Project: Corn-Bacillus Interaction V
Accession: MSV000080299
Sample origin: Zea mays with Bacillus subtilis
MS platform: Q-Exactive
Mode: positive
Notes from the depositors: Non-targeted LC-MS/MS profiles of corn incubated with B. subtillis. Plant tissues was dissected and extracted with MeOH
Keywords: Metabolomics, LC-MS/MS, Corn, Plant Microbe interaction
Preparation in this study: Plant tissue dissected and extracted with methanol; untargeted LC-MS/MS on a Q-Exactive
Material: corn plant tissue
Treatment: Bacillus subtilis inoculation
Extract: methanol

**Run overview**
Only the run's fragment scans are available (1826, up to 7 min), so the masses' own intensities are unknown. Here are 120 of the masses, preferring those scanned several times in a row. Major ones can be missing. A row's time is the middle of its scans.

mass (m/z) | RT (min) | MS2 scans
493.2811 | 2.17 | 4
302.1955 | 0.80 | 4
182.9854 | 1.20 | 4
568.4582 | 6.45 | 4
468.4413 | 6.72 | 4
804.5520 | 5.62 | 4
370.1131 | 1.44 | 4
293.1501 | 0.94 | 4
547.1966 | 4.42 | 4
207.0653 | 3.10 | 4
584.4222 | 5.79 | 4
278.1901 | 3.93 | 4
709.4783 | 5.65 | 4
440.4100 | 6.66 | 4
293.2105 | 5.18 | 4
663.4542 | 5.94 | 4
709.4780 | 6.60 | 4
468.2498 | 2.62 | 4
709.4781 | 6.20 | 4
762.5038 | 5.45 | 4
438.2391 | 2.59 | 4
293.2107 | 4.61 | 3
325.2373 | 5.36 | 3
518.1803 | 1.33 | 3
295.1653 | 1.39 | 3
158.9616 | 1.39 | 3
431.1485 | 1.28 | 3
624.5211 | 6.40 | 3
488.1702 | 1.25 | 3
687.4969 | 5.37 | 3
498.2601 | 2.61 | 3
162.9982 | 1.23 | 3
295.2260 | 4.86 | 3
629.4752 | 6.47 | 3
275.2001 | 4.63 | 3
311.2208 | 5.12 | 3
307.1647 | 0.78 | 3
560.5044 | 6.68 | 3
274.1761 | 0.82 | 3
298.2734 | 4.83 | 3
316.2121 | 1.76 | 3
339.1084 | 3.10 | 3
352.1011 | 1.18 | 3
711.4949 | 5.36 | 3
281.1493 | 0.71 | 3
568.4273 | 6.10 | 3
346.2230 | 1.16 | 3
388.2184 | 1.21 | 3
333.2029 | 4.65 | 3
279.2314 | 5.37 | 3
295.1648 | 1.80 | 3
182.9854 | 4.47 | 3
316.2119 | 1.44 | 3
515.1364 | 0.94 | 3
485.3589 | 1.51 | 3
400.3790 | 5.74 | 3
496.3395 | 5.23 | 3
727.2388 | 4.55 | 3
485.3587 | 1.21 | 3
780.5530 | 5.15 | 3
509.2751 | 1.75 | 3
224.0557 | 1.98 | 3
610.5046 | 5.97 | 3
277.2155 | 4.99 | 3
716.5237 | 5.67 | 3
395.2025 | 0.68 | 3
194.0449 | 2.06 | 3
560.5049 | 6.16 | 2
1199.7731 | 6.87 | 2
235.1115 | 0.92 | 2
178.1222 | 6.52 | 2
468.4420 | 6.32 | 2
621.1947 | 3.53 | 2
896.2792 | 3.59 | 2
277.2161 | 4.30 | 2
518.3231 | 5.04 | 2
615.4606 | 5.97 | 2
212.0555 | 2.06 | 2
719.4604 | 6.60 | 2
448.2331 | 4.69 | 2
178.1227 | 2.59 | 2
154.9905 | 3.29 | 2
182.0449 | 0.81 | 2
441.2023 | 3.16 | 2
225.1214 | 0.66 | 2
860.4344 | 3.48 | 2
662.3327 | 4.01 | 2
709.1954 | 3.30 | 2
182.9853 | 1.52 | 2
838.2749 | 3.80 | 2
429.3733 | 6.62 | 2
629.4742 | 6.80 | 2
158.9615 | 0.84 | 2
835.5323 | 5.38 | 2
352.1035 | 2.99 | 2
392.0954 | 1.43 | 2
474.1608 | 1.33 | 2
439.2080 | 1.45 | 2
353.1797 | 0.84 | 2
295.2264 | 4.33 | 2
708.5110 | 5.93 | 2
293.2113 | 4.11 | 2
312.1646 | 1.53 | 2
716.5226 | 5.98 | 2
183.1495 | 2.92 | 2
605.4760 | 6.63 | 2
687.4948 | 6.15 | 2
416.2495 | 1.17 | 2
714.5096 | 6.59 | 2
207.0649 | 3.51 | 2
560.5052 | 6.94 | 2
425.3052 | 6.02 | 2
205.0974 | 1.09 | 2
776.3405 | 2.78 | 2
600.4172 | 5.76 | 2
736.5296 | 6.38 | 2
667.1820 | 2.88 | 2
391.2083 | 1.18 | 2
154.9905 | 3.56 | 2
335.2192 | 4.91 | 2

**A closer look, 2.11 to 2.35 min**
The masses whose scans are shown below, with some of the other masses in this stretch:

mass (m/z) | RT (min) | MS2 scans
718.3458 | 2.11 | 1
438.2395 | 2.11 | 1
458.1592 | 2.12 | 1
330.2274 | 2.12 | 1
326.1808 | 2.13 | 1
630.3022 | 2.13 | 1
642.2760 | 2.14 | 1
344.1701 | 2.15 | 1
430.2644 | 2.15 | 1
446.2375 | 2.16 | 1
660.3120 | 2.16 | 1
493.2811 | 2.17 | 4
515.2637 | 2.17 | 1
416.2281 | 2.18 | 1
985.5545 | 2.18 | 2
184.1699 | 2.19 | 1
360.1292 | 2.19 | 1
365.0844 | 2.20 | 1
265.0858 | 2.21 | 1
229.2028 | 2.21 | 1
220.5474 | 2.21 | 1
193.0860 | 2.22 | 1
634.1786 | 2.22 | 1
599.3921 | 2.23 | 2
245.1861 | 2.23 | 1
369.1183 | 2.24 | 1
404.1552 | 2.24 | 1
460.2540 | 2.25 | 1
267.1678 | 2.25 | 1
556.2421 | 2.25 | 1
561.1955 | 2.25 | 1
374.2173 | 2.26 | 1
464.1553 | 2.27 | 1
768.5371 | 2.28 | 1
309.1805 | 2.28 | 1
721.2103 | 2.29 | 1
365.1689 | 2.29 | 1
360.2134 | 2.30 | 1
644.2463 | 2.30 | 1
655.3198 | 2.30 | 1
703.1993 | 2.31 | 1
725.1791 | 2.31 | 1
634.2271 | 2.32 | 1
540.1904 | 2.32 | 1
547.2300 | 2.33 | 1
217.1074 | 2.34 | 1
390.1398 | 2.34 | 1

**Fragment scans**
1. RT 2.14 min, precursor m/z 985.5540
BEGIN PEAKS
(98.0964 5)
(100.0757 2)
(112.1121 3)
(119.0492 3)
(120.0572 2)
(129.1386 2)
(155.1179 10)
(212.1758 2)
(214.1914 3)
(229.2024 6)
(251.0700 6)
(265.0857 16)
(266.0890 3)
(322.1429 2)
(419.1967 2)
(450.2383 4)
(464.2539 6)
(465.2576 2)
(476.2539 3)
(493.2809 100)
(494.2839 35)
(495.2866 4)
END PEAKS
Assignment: Ion formula probably C56H73N8O8+. Estimated probability 0.62.
Fragment ions:
251.0700 = C16H11O3+
229.2024 = C11H25N4O+
155.1179 = C8H15N2O+
98.0964 = C6H12N+

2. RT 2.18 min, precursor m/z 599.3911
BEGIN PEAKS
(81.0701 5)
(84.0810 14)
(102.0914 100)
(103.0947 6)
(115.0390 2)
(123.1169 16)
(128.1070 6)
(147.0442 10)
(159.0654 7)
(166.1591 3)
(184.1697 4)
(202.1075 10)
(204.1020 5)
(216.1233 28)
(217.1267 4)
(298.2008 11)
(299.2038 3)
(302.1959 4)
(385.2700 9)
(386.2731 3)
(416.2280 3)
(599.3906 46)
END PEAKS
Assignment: Fragments with one fitting formula: 123.1169 C9H15+, 84.0810 C5H10N+. Formula candidates: C31H55N2O9+ 0.31. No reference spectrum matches.

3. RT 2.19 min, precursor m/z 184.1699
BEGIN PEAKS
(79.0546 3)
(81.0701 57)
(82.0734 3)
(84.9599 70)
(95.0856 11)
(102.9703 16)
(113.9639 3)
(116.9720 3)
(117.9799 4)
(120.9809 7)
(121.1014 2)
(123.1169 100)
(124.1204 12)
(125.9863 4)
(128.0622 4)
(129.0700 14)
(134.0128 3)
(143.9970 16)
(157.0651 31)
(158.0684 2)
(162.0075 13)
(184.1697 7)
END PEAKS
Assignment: Ion formula C11H22NO+; adduct and structure open. Some main peaks are unassigned, so the spectrum may be mixed.

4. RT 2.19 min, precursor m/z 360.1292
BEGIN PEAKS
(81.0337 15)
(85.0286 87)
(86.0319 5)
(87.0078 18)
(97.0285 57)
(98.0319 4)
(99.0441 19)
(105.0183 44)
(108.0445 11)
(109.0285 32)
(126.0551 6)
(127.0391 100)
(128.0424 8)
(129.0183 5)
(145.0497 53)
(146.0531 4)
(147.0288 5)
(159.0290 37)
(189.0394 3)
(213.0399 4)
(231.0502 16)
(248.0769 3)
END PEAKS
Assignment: [M+NH4]+ of C15H18O9; probably O=C(O)CC(=O)OCC1OC(Oc2ccccc2)C(O)C(O)C1O or a near isomer. Estimated probability 0.72.
Fragment ions:
231.0502 = C9H11O7+
159.0290 = C6H7O5+
147.0288 = C5H7O5+
145.0497 = C6H9O4+
129.0183 = C5H5O4+
127.0391 = C6H7O3+
109.0285 = C6H5O2+
105.0183 = C3H5O4+
99.0441 = C5H7O2+
97.0285 = C5H5O2+
87.0078 = C3H3O3+
85.0286 = C4H5O2+
81.0337 = C5H5O+

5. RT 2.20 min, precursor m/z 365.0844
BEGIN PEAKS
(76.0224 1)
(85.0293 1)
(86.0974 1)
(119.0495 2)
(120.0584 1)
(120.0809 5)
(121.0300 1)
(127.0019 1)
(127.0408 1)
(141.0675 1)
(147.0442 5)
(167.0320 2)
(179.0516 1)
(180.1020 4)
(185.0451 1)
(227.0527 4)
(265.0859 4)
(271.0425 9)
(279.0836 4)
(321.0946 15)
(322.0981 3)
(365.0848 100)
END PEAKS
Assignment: Appears at about the same time as scan 4, and the two masses fit one molecule, C15H18O9, as [M+NH4]+ there and [M+Na]+ here. Going by this scan only: Losses from the precursor: CO2 to 321.0946, C3H2O3 to 279.0836. Fragments with one fitting formula: 127.0019 C5H3O4+, 120.0809 C8H10N+, 85.0293 C4H5O2+. Possible markers: 120.0809 (phenylalanine immonium). No confident formula. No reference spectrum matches.

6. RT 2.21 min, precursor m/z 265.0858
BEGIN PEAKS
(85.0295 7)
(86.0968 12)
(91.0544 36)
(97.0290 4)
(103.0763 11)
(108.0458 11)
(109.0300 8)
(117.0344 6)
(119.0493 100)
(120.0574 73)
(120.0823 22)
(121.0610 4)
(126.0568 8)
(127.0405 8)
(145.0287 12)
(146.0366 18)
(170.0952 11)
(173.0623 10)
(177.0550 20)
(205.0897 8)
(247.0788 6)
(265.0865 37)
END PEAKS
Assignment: Fragments with one fitting formula: 103.0763 C5H11O2+, 91.0544 C7H7+, 86.0968 C5H12N+. Possible markers: 91.0544 (benzyl or tropylium). No confident formula. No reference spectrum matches.

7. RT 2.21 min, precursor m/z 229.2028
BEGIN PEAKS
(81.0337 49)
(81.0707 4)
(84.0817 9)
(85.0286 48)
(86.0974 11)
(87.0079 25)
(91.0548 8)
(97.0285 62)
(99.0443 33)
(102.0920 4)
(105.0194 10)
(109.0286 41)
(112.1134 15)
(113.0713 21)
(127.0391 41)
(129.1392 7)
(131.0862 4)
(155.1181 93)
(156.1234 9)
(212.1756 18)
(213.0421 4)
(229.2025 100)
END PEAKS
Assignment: Ion formula C11H25N4O+; adduct and structure open. A better scan would help confirm this.

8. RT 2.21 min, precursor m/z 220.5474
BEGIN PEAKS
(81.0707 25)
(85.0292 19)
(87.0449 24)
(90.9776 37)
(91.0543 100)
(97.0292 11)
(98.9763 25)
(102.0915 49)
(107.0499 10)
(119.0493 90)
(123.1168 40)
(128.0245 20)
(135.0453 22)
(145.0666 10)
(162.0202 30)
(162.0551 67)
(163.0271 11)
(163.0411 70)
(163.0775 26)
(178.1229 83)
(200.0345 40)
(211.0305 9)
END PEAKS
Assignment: No confident formula. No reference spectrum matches.

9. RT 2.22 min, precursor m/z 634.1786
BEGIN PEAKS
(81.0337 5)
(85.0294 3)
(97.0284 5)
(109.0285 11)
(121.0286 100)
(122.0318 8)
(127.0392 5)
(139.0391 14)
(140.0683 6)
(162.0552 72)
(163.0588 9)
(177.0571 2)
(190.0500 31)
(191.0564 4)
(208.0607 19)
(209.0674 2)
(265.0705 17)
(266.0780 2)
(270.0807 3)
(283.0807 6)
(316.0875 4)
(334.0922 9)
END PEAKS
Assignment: Ion formula probably C29H32NO15+. A better scan would help confirm this. Estimated probability 0.61.
Fragment ions:
334.0922 = C16H16NO7+
316.0875 = C9H18NO11+
283.0807 = C13H15O7+
265.0705 = C13H13O6+
208.0607 = C10H10NO4+
190.0500 = C10H8NO3+
162.0552 = C9H8NO2+
139.0391 = C7H7O3+
127.0392 = C6H7O3+
121.0286 = C7H5O2+
109.0285 = C6H5O2+
97.0284 = C5H5O2+
81.0337 = C5H5O+

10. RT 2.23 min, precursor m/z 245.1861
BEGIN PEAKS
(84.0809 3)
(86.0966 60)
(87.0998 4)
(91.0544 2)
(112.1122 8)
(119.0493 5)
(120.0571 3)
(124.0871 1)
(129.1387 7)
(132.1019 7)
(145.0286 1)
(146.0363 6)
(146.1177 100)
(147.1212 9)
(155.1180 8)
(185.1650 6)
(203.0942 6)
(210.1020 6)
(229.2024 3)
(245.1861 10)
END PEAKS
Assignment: C12H25N2O3+; most likely C12H24N2O3 as [M+H]+. No structure assigned. Estimated probability 0.99. Class: Carboxylic acids and derivatives.
Fragment ions:
245.1861 = C12H25N2O3+ precursor
185.1650 = C10H21N2O+ (loss of C2H4O2)
155.1180 = C8H15N2O+ (loss of C4H10O2)
146.1177 = C7H16NO2+ (loss of C5H9NO)
132.1019 = C6H14NO2+
129.1387 = C7H17N2+
119.0493 = C8H7O+
112.1122 = C7H14N+
86.0966 = C5H12N+

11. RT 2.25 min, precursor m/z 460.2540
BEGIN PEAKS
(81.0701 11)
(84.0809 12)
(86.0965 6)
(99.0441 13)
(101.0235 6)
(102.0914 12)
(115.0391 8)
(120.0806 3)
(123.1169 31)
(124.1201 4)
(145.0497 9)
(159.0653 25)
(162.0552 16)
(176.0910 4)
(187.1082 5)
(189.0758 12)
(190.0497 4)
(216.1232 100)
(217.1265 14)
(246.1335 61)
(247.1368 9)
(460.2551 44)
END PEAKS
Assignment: Ion formula probably C22H38NO9+. Estimated probability 0.87.
Fragment ions:
460.2551 = C22H38NO9+ precursor
246.1335 = C11H20NO5+
216.1232 = C10H18NO4+
190.0497 = C10H8NO3+
189.0758 = C8H13O5+
176.0910 = C7H14NO4+
162.0552 = C9H8NO2+
159.0653 = C7H11O4+
145.0497 = C6H9O4+
123.1169 = C9H15+
115.0391 = C5H7O3+
102.0914 = C5H12NO+
101.0235 = C4H5O3+
99.0441 = C5H7O2+
86.0965 = C5H12N+
84.0809 = C5H10N+
81.0701 = C6H9+

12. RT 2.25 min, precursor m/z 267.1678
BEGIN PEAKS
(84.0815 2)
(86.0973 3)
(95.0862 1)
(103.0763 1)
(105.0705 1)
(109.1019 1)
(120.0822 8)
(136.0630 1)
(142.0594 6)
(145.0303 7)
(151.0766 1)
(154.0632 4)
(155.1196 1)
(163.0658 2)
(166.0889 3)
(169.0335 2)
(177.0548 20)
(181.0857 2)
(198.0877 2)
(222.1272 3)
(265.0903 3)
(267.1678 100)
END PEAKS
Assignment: Elutes with scan 10, and together they fit one molecule, C12H24N2O3, as [M+H]+ there and [M+Na]+ here. The ion is then C12H24N2NaO3+.

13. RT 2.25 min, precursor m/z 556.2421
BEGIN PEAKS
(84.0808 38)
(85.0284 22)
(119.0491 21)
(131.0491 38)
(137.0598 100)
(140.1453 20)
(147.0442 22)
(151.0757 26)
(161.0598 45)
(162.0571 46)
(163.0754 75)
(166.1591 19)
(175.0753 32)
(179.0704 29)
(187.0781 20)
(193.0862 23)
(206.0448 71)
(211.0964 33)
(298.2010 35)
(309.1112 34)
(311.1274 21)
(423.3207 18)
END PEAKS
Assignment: Ion formula probably C26H38NO12+. Estimated probability 0.89.
Fragment ions:
298.2010 = C16H28NO4+
211.0964 = C11H15O4+
206.0448 = C10H8NO4+
193.0862 = C11H13O3+
179.0704 = C10H11O3+
175.0753 = C11H11O2+
166.1591 = C11H20N+
163.0754 = C10H11O2+
161.0598 = C10H9O2+
151.0757 = C9H11O2+
147.0442 = C9H7O2+
137.0598 = C8H9O2+
131.0491 = C9H7O+
119.0491 = C8H7O+
85.0284 = C4H5O2+

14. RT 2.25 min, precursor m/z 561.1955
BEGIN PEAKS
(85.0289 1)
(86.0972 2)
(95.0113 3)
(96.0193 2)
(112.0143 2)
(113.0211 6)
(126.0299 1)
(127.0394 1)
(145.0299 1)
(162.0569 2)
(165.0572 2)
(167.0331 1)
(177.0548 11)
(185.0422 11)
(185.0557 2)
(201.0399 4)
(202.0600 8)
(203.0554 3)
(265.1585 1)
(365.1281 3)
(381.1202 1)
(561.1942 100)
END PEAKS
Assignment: Fragments with one fitting formula: 127.0394 C6H7O3+, 86.0972 C5H12N+, 85.0289 C4H5O2+. Possible markers: 86.0972 (leucine or isoleucine immonium). No confident formula. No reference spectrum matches.

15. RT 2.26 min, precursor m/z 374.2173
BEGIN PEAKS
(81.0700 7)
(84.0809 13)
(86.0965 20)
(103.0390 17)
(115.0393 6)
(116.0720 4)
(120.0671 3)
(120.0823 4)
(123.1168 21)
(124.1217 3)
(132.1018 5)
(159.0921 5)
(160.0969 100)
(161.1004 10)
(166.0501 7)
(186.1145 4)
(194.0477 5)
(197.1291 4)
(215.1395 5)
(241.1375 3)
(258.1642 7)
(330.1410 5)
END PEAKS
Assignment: Fragments with one fitting formula: 123.1168 C9H15+, 115.0393 C5H7O3+, 103.0390 C4H7O3+, 86.0965 C5H12N+, 84.0809 C5H10N+, 81.0700 C6H9+. Possible markers: 86.0965 (leucine or isoleucine immonium). No confident formula. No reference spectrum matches.

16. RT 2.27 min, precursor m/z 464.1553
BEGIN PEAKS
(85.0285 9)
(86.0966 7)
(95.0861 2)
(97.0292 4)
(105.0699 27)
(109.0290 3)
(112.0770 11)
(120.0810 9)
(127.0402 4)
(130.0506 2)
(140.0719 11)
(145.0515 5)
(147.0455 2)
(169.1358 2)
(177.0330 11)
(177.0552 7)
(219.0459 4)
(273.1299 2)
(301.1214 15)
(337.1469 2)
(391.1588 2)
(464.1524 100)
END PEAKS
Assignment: Fragments with one fitting formula: 130.0506 C5H8NO3+, 120.0810 C8H10N+, 109.0290 C6H5O2+, 105.0699 C8H9+, 97.0292 C5H5O2+, 95.0861 C7H11+, 86.0966 C5H12N+, 85.0285 C4H5O2+. Possible markers: 120.0810 (phenylalanine immonium), 86.0966 (leucine or isoleucine immonium). No confident formula. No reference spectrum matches.

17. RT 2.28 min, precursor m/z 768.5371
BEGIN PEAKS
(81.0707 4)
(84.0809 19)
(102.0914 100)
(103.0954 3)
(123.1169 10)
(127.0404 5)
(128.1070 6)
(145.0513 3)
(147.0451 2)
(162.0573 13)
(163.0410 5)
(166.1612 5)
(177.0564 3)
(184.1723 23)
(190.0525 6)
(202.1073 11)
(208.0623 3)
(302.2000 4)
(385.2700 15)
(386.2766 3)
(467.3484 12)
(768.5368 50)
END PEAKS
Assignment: Fragments with one fitting formula: 123.1169 C9H15+, 84.0809 C5H10N+. Possible markers: 84.0809 (lysine or pipecolate immonium). No confident formula. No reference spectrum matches.

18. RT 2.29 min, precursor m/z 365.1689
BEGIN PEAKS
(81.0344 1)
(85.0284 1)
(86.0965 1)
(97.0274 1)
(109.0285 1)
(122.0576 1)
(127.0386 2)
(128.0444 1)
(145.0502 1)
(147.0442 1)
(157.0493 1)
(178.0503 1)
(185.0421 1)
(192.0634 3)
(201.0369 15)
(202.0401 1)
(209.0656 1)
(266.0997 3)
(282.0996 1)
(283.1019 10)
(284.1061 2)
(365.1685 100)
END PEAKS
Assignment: Fragments with one fitting formula: 86.0965 C5H12N+, 85.0284 C4H5O2+. No confident formula. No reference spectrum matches.

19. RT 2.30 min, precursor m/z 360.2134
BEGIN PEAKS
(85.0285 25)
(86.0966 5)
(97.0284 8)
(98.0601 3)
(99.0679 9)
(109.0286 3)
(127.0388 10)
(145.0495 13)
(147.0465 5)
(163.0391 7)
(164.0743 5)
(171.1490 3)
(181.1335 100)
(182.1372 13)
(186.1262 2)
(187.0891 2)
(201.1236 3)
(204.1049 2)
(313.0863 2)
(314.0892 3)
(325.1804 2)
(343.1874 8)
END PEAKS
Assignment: Ion formula probably C16H30N3O6+. Estimated probability 0.59.
Fragment ions:
343.1874 = C16H27N2O6+ (loss of NH3)
181.1335 = C10H17N2O+
163.0391 = C9H7O3+
145.0495 = C6H9O4+
127.0388 = C6H7O3+
97.0284 = C5H5O2+
86.0966 = C5H12N+
85.0285 = C4H5O2+

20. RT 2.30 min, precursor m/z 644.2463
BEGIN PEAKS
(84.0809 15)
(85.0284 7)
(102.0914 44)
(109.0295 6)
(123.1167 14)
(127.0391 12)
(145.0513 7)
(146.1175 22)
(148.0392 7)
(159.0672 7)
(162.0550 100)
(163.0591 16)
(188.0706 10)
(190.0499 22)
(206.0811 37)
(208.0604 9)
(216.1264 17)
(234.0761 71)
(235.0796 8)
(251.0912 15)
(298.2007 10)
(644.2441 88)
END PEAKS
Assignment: Fragments with one fitting formula: 127.0391 C6H7O3+, 123.1167 C9H15+, 85.0284 C4H5O2+, 84.0809 C5H10N+. Possible markers: 84.0809 (lysine or pipecolate immonium). No confident formula. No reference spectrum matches.

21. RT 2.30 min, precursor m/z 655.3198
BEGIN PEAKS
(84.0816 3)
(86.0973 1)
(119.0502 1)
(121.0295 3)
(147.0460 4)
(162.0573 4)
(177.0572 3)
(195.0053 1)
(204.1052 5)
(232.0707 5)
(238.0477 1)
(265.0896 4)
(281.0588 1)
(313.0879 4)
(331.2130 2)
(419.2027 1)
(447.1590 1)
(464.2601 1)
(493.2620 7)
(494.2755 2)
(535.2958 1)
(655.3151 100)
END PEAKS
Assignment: Losses from the precursor: C12H20O10 to 331.2130. Fragments with one fitting formula: 86.0973 C5H12N+, 84.0816 C5H10N+. Possible markers: 86.0973 (leucine or isoleucine immonium), 84.0816 (lysine or pipecolate immonium). No confident formula. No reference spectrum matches.

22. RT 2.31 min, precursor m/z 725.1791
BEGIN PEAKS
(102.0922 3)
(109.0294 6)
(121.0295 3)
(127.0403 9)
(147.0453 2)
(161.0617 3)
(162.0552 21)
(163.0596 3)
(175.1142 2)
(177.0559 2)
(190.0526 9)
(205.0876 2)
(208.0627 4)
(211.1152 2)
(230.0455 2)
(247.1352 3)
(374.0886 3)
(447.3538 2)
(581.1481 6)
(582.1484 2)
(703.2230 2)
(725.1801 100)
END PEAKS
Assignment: Fragments with one fitting formula: 109.0294 C6H5O2+, 102.0922 C5H12NO+. No confident formula. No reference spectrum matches.

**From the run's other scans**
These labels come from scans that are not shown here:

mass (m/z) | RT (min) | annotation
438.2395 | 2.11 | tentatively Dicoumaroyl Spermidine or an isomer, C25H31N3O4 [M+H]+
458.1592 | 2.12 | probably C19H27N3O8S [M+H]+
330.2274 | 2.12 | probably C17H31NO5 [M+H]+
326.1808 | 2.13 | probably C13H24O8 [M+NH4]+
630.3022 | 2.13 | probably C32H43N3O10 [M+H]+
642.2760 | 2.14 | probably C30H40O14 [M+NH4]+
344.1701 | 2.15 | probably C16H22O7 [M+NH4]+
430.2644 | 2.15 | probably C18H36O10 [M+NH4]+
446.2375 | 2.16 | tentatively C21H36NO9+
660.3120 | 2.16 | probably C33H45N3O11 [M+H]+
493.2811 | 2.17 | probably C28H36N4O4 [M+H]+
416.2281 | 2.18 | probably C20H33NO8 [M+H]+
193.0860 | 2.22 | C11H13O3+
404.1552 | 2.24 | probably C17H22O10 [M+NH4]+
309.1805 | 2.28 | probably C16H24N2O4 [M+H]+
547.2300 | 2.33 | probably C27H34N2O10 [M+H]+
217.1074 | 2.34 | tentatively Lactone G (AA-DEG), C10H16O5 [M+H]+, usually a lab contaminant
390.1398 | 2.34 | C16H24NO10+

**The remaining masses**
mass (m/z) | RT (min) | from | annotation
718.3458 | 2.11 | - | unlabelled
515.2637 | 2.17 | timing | probably [M+Na]+ of the molecule that gives 493.2811 (C28H36N4O4)
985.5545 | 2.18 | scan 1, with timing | probably [2M+H]+ of the molecule that gives 493.2811 (C28H36N4O4)
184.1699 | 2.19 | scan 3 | probably C11H22NO+ (the spectrum may be mixed)
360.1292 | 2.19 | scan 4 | likely O=C(O)CC(=O)OCC1OC(Oc2ccccc2)C(O)C(O)C1O or an isomer, C15H18O9 [M+NH4]+
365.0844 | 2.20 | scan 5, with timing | probably [M+Na]+ of the molecule that gives 360.1292 (likely O=C(O)CC(=O)OCC1OC(Oc2ccccc2)C(O)C(O)C1O or an isomer)
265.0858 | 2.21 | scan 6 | unlabelled
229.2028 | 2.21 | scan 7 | probably C11H25N4O+
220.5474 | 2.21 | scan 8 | unlabelled
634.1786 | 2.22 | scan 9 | tentatively C29H32NO15+
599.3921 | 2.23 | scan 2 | unlabelled
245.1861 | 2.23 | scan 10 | probably C12H24N2O3 [M+H]+
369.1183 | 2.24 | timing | probably [M+H-H2O]+ of the molecule that gives 404.1552 (C17H22O10)
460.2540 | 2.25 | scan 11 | tentatively C22H38NO9+
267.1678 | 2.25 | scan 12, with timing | probably [M+Na]+ of the molecule that gives 245.1861 (C12H24N2O3)
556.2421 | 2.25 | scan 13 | tentatively C26H38NO12+
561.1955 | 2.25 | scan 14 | unlabelled
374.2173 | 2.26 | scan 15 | unlabelled
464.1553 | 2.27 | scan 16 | unlabelled
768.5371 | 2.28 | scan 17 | unlabelled
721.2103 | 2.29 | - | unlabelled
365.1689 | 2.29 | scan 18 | unlabelled
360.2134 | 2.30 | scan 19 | tentatively C16H30N3O6+
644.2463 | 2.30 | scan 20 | unlabelled
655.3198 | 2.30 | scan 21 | unlabelled
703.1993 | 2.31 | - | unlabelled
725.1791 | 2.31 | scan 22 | unlabelled
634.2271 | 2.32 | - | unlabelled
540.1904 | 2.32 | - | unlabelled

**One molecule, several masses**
- At 2.17 min, 3 masses probably come from one molecule, C28H36N4O4: 493.2811 [M+H]+, 515.2637 [M+Na]+ and 985.5545 [2M+H]+.
- At 2.19 min, 2 masses probably come from one molecule, likely O=C(O)CC(=O)OCC1OC(Oc2ccccc2)C(O)C(O)C1O or an isomer (C15H18O9): 360.1292 [M+NH4]+ and 365.0844 [M+Na]+.
- At 2.23 min, 2 masses probably come from one molecule, C12H24N2O3: 245.1861 [M+H]+ and 267.1678 [M+Na]+.
- At 2.24 min, 2 masses probably come from one molecule, C17H22O10: 404.1552 [M+NH4]+ and 369.1183 [M+H-H2O]+.